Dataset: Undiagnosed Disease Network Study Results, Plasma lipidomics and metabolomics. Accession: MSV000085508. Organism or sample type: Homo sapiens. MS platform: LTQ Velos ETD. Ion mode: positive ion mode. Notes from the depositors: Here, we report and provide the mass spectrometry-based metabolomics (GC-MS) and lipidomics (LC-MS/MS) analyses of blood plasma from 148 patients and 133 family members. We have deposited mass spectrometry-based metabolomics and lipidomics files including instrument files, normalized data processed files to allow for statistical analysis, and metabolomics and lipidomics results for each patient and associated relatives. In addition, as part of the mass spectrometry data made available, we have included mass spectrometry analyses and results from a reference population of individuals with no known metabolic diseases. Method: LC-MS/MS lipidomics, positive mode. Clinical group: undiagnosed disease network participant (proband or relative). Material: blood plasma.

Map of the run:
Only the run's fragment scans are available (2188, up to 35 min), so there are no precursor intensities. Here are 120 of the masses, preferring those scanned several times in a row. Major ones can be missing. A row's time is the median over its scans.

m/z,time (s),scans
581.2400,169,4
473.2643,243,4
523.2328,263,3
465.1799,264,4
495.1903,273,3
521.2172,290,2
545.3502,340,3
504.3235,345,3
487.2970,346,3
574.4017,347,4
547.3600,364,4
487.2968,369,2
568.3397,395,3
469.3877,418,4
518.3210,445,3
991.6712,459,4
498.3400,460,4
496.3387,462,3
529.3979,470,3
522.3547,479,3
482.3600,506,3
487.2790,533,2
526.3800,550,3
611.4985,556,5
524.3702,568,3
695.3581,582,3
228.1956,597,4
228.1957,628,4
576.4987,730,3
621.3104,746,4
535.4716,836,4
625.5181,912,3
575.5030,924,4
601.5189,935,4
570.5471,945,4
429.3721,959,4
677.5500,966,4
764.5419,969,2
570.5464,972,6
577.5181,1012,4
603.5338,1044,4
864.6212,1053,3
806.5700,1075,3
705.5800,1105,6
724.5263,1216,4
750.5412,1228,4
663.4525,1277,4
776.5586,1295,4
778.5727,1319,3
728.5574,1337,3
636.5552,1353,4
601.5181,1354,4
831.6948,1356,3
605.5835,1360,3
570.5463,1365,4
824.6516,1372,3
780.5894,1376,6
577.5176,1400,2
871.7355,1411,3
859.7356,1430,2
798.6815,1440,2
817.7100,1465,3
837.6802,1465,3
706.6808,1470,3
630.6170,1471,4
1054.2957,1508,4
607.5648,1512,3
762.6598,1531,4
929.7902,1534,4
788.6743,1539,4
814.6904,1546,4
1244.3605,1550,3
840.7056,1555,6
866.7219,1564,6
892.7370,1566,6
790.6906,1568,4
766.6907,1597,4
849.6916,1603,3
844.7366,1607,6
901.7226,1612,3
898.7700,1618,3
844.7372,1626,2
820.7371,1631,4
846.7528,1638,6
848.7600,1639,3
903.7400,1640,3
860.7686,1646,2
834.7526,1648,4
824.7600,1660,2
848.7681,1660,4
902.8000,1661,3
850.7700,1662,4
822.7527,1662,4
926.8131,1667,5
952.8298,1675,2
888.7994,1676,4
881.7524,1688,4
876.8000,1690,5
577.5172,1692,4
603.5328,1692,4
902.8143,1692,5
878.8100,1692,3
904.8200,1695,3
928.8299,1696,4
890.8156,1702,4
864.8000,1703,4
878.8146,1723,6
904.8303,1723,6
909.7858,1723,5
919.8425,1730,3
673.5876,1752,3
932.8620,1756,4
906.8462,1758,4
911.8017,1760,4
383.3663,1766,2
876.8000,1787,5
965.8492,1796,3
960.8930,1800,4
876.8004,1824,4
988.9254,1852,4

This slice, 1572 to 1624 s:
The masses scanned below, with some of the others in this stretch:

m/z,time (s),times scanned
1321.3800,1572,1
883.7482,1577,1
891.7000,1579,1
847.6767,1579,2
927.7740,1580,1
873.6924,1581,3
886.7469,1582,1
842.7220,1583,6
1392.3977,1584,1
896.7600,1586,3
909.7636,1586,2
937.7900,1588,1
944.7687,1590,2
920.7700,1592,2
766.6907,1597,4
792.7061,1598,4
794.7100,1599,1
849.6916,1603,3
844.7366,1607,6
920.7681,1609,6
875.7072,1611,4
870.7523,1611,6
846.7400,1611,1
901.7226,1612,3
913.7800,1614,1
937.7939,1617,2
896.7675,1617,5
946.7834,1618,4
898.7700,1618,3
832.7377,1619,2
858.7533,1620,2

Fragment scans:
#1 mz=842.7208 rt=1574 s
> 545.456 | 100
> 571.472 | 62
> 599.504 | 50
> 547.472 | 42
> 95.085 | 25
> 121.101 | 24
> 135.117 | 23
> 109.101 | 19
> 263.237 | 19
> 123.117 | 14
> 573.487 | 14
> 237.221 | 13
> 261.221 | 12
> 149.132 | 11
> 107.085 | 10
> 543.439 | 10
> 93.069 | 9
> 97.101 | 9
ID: [M+NH4]+ of TG 50:5, C53H92O6 (rule-based lipid annotation).
Annotated peaks:
93.069: C7H9+
95.085: C7H11+
97.101: C7H13+
107.085: C8H11+
109.101: C8H13+
121.101: C9H13+
123.117: C9H15+
135.117: C10H15+
149.132: C11H17+
237.221: C16H29O+
261.221: C18H29O+
263.237: C18H31O+
543.439: C35H59O4+
545.456: C35H61O4+
547.472: C35H63O4+
571.472: C37H63O4+
573.487: C37H65O4+
599.504: C39H67O4+

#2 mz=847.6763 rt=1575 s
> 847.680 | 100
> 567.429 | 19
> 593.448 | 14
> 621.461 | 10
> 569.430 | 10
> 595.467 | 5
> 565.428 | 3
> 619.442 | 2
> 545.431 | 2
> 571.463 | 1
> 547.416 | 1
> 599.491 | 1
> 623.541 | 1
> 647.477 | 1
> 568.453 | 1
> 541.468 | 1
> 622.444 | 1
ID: Elutes with scan 1, and together they fit one molecule, C53H92O6, as [M+NH4]+ there and [M+Na]+ here. That would make the ion C53H92NaO6+.

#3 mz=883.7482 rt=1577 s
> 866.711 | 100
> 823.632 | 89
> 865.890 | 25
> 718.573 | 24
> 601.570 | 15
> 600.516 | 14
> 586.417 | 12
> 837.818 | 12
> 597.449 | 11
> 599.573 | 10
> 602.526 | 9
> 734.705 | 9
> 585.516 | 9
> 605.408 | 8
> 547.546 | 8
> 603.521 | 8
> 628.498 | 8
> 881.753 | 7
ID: Best ion formula, uncertain: C55H99N2O6+. This ion alone may not settle the call.

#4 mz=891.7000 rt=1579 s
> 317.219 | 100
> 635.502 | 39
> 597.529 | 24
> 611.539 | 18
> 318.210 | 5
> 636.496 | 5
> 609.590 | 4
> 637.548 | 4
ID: Ion formula C55H96NaO7+; adduct and structure open. A better scan would help confirm this.

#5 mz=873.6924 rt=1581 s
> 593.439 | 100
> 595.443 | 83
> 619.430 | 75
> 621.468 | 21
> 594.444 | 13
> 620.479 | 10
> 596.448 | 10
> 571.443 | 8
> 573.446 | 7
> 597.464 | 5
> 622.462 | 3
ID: Ion formula C55H94NaO6+; adduct and structure open. A better scan would help confirm this.

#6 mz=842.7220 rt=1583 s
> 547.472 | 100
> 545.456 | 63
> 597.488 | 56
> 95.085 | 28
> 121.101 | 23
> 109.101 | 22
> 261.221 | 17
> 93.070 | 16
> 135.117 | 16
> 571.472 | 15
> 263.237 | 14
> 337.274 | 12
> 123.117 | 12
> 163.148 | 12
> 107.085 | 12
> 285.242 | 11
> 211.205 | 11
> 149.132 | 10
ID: Lipid: TG 50:5 (C53H92O6, [M+NH4]+). Only the total of carbons and double bonds is known.
Annotated peaks:
93.070: C7H9+
95.085: C7H11+
107.085: C8H11+
109.101: C8H13+
121.101: C9H13+
123.117: C9H15+
135.117: C10H15+
149.132: C11H17+
163.148: C12H19+
211.205: C14H27O+
261.221: C18H29O+
263.237: C18H31O+
285.242: C17H33O3+
337.274: C21H37O3+
545.456: C35H61O4+
547.472: C35H63O4+
571.472: C37H63O4+
597.488: C39H65O4+

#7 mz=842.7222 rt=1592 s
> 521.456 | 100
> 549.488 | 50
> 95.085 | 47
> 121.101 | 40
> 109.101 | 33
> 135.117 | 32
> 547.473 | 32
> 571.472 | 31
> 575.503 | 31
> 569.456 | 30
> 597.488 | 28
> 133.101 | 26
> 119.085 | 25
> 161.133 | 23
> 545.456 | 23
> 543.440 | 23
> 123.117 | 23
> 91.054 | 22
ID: [M+NH4]+ of TG 50:5, C53H92O6 (rule-based lipid annotation).
Annotated peaks:
91.054: C7H7+
95.085: C7H11+
109.101: C8H13+
119.085: C9H11+
121.101: C9H13+
123.117: C9H15+
133.101: C10H13+
135.117: C10H15+
161.133: C12H17+
521.456: C33H61O4+
543.440: C35H59O4+
545.456: C35H61O4+
547.473: C35H63O4+
549.488: C35H65O4+
569.456: C37H61O4+
571.472: C37H63O4+
575.503: C37H67O4+
597.488: C39H65O4+

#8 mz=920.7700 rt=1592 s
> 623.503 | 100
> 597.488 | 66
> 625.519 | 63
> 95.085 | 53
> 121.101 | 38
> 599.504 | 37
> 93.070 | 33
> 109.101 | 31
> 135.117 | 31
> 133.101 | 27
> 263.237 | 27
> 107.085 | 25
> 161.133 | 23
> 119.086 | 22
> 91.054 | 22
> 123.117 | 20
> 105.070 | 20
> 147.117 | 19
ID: Lipid: TG 56:8 (C59H98O6, [M+NH4]+).
Annotated peaks:
91.054: C7H7+
93.070: C7H9+
95.085: C7H11+
105.070: C8H9+
107.085: C8H11+
109.101: C8H13+
119.086: C9H11+
121.101: C9H13+
123.117: C9H15+
133.101: C10H13+
135.117: C10H15+
147.117: C11H15+
161.133: C12H17+
263.237: C18H31O+
597.488: C39H65O4+
599.504: C39H67O4+
623.503: C41H67O4+
625.519: C41H69O4+

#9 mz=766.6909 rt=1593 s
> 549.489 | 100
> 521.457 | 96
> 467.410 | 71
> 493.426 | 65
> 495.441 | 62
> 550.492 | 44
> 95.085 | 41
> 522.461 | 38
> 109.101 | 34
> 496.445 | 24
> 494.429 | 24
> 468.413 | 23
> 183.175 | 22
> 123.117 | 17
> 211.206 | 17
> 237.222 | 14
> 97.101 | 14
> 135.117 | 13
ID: [M+NH4]+ of TG 44:1, C47H88O6 (rule-based lipid annotation). Only the total of carbons and double bonds is known.
Annotated peaks:
95.085: C7H11+
97.101: C7H13+
109.101: C8H13+
123.117: C9H15+
135.117: C10H15+
183.175: C12H23O+
211.206: C14H27O+
237.222: C16H29O+
467.410: C29H55O4+
493.426: C31H57O4+
495.441: C31H59O4+
521.457: C33H61O4+
549.489: C35H65O4+

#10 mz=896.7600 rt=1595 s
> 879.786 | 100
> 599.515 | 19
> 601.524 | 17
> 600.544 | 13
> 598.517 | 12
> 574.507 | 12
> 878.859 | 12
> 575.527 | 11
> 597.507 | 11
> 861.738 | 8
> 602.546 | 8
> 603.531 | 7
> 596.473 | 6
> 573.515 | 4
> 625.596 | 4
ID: Best ion formula, uncertain: C57H100NO6+. The selected precursor is its M+2 isotope peak.

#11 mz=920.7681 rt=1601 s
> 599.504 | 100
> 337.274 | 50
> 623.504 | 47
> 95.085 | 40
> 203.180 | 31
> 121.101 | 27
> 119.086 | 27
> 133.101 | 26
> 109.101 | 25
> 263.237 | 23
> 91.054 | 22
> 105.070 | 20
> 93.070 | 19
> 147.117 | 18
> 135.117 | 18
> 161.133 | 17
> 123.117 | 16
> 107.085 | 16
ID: Level 3: TG 56:8 | C59H98O6 | [M+NH4]+.
Annotated peaks:
91.054: C7H7+
93.070: C7H9+
95.085: C7H11+
105.070: C8H9+
107.085: C8H11+
109.101: C8H13+
119.086: C9H11+
121.101: C9H13+
123.117: C9H15+
133.101: C10H13+
135.117: C10H15+
147.117: C11H15+
161.133: C12H17+
203.180: C15H23+
263.237: C18H31O+
337.274: C21H37O3+
599.504: C39H67O4+
623.504: C41H67O4+

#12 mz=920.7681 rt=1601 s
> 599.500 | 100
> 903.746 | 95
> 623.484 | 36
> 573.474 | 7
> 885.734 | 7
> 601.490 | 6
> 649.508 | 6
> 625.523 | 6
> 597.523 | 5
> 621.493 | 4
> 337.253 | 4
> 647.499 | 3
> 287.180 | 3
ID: Lipid: TG 56:8 (C59H98O6, [M+NH4]+).
Annotated peaks:
337.253: C24H33O+
597.523: C40H69O3+
885.734: C59H97O5+ (loss of H2O + NH3)
903.746: C59H99O6+ (loss of NH3)

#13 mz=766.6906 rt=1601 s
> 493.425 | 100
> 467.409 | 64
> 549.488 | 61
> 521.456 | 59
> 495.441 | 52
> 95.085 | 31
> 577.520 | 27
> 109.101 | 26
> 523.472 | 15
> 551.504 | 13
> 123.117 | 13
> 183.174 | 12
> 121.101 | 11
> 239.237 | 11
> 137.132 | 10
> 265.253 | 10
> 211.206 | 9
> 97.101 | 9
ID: triacylglycerol; TG 44:1; C47H88O6; [M+NH4]+. Sum composition; the individual chains are not resolved.
Annotated peaks:
95.085: C7H11+
97.101: C7H13+
109.101: C8H13+
121.101: C9H13+
123.117: C9H15+
137.132: C10H17+
183.174: C12H23O+
211.206: C14H27O+
239.237: C16H31O+
265.253: C18H33O+
467.409: C29H55O4+
493.425: C31H57O4+
495.441: C31H59O4+
521.456: C33H61O4+
523.472: C33H63O4+
549.488: C35H65O4+
551.504: C35H67O4+
577.520: C37H69O4+ (loss of C10H23NO2)

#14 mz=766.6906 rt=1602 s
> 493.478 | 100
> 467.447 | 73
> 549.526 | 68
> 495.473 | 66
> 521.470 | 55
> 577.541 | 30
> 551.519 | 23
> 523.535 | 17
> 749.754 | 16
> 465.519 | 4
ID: Best ion formula, uncertain: C47H92NO6+.

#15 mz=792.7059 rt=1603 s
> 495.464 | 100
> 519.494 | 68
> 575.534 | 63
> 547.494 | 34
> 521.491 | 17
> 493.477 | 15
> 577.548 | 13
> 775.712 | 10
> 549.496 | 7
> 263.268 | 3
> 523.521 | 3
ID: Ion formula C49H94NO6+; adduct and structure open. A better scan would help confirm this.

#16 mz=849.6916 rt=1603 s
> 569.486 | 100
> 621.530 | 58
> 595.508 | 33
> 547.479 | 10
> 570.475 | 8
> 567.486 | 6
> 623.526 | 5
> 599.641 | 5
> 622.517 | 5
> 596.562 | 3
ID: Ion formula C53H94NaO6+; adduct and structure open. A better scan would help confirm this.

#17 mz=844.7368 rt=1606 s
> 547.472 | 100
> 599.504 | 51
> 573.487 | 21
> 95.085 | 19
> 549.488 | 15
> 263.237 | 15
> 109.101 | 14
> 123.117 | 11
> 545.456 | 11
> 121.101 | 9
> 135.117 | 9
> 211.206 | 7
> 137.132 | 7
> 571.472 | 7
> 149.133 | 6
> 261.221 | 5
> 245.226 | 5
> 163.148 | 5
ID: Lipid: TG 50:4 (C53H94O6, [M+NH4]+).
Annotated peaks:
95.085: C7H11+
109.101: C8H13+
121.101: C9H13+
123.117: C9H15+
135.117: C10H15+
137.132: C10H17+
149.133: C11H17+
163.148: C12H19+
211.206: C14H27O+
245.226: C18H29+
261.221: C18H29O+
263.237: C18H31O+
545.456: C35H61O4+
547.472: C35H63O4+
549.488: C35H65O4+
571.472: C37H63O4+
573.487: C37H65O4+
599.504: C39H67O4+

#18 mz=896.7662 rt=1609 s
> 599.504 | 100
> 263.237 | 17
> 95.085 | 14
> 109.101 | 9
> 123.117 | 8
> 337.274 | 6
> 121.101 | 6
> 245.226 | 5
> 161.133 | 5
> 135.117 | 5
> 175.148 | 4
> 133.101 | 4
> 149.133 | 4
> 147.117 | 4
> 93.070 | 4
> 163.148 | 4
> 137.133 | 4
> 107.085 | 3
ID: [M+NH4]+ of TG 54:6, C57H98O6 (rule-based lipid annotation). Only the total of carbons and double bonds is known.
Annotated peaks:
95.085: C7H11+
109.101: C8H13+
121.101: C9H13+
123.117: C9H15+
133.101: C10H13+
135.117: C10H15+
149.133: C11H17+
161.133: C12H17+
175.148: C13H19+
245.226: C18H29+
263.237: C18H31O+
337.274: C21H37O3+
599.504: C39H67O4+

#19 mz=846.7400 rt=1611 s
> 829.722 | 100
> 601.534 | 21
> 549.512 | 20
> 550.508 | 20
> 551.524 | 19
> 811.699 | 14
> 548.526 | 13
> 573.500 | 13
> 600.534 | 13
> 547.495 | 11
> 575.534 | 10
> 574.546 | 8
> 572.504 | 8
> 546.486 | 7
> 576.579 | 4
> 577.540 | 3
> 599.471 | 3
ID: Best ion formula, uncertain: C53H98NO6+. The selected precursor is its M+2 isotope peak.

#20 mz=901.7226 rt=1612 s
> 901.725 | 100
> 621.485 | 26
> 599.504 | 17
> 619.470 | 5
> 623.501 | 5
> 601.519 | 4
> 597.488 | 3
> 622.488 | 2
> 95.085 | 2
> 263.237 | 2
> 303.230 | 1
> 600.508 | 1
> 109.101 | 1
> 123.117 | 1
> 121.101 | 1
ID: Best ion formula, uncertain: C57H98NaO6+.
Annotated peaks:
95.085: C7H11+
109.101: C8H13+
263.237: C18H31O+
303.230: C18H32NaO2+
597.488: C39H65O4+
599.504: C39H67O4+
601.519: C39H69O4+
901.725: C57H98NaO6+ precursor

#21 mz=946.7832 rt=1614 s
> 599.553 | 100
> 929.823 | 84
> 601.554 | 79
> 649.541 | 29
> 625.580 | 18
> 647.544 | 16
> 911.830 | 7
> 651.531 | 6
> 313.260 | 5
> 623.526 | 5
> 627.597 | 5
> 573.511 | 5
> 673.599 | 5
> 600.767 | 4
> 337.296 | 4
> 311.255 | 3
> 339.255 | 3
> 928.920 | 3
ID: Best ion formula, uncertain: C61H104NO6+.
Annotated peaks:
599.553: C44H71+
601.554: C40H73O3+
623.526: C38H71O6+
625.580: C42H75NO2+•
649.541: C40H73O6+

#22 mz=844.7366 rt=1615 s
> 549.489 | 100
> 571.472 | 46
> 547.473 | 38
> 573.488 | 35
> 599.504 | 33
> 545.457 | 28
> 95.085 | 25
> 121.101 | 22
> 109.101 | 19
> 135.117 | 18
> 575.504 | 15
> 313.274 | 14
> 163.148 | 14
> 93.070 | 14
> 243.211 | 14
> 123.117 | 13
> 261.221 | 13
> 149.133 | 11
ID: Level 3: TG 50:4 | C53H94O6 | [M+NH4]+.
Annotated peaks:
93.070: C7H9+
95.085: C7H11+
109.101: C8H13+
121.101: C9H13+
123.117: C9H15+
135.117: C10H15+
149.133: C11H17+
163.148: C12H19+
243.211: C18H27+
261.221: C18H29O+
313.274: C19H37O3+
545.457: C35H61O4+
547.473: C35H63O4+
549.489: C35H65O4+
571.472: C37H63O4+
573.488: C37H65O4+
575.504: C37H67O4+
599.504: C39H67O4+

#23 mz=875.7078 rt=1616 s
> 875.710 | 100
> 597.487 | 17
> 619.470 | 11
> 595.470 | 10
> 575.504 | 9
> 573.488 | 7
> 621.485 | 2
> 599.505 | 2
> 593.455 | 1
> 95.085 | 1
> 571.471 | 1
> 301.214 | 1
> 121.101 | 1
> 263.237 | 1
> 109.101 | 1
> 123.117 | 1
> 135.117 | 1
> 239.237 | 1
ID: Likely formula C55H96O6 ([M+Na]+, ion C55H96NaO6+). (p = 0.96). Likely class: Glycerolipids.
Annotated peaks:
95.085: C7H11+
109.101: C8H13+
121.101: C9H13+
123.117: C9H15+
263.237: C18H31O+
301.214: C18H30NaO2+
573.488: C37H65O4+
575.504: C37H67O4+
599.505: C39H67O4+
619.470: C39H64NaO4+
875.710: C55H96NaO6+ precursor

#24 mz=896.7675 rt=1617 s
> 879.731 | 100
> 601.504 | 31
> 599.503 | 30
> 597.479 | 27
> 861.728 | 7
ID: Ion formula C57H102NO6+; adduct and structure open.

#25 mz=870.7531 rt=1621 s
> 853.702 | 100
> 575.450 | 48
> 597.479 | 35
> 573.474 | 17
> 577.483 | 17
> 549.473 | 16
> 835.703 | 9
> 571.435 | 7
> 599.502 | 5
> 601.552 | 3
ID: Comes out with scan 23, and together they fit one molecule, C55H96O6, as [M+Na]+ there and [M+NH4]+ here. The ion is then C55H100NO6+.

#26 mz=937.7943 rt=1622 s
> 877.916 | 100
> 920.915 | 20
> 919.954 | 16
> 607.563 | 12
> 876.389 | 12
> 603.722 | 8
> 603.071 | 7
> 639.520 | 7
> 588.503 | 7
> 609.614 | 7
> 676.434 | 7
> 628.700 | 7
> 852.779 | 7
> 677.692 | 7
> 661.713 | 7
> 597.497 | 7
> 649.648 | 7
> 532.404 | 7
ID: Best ion formula, uncertain: C59H105N2O6+. This ion alone may not settle the call. Much of the strong signal is not assigned to this ion.

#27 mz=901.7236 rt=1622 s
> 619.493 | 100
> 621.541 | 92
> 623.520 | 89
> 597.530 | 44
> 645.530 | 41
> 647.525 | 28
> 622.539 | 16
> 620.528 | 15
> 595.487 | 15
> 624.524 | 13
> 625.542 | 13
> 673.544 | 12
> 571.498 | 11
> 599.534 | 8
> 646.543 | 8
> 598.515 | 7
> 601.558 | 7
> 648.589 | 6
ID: Likely formula C57H98O6 ([M+Na]+, ion C57H98NaO6+). (p = 0.91). Likely class: Glycerolipids. A better scan would help confirm this.
Annotated peaks:
595.487: C41H64NaO+
621.541: C37H74NaO5+
623.520: C36H72NaO6+
625.542: C38H73O6+
647.525: C40H71O6+

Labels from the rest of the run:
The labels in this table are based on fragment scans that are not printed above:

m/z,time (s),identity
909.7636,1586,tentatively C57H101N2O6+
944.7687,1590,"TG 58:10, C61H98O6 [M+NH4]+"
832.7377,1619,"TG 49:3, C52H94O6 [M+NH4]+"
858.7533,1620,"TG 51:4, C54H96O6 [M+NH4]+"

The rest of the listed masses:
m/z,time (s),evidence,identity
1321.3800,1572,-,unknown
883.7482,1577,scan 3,tentatively C55H99N2O6+
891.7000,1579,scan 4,probably C55H96NaO7+
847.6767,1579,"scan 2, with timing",probably [M+Na]+ of the molecule that gives 842.7220 (TG 50:5)
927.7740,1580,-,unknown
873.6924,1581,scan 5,probably C55H94NaO6+
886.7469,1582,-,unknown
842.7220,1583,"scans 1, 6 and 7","TG 50:5, C53H92O6 [M+NH4]+"
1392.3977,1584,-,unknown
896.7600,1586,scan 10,perhaps an isotope peak of C57H100NO6+
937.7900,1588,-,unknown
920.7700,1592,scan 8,"TG 56:8, C59H98O6 [M+NH4]+"
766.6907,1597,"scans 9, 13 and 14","TG 44:1, C47H88O6 [M+NH4]+"
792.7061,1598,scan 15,probably C49H94NO6+
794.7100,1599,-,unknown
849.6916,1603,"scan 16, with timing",probably [M+Na]+ of the molecule that gives 844.7366 (TG 50:4)
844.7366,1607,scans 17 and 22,"TG 50:4, C53H94O6 [M+NH4]+"
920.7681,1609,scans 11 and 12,"TG 56:8, C59H98O6 [M+NH4]+"
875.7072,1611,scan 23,probably C55H96O6 [M+Na]+
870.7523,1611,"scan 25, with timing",probably [M+NH4]+ of the molecule that gives 875.7072 (C55H96O6)
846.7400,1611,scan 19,perhaps an isotope peak of C53H98NO6+
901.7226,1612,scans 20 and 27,probably C57H98O6 [M+Na]+
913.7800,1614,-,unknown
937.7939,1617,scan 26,tentatively C59H105N2O6+ (the spectrum may be mixed)
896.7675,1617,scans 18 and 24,"TG 54:6, C57H98O6 [M+NH4]+"
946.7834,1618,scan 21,tentatively C61H104NO6+
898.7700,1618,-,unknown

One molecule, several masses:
- At 1583 s, 2 masses probably come from one molecule, TG 50:5 (C53H92O6): 842.7220 [M+NH4]+ and 847.6767 [M+Na]+.
- At 1607 s, 2 masses probably come from one molecule, TG 50:4 (C53H94O6): 844.7366 [M+NH4]+ and 849.6916 [M+Na]+.
- At 1611 s, 2 masses probably come from one molecule, C55H96O6: 875.7072 [M+Na]+ and 870.7523 [M+NH4]+.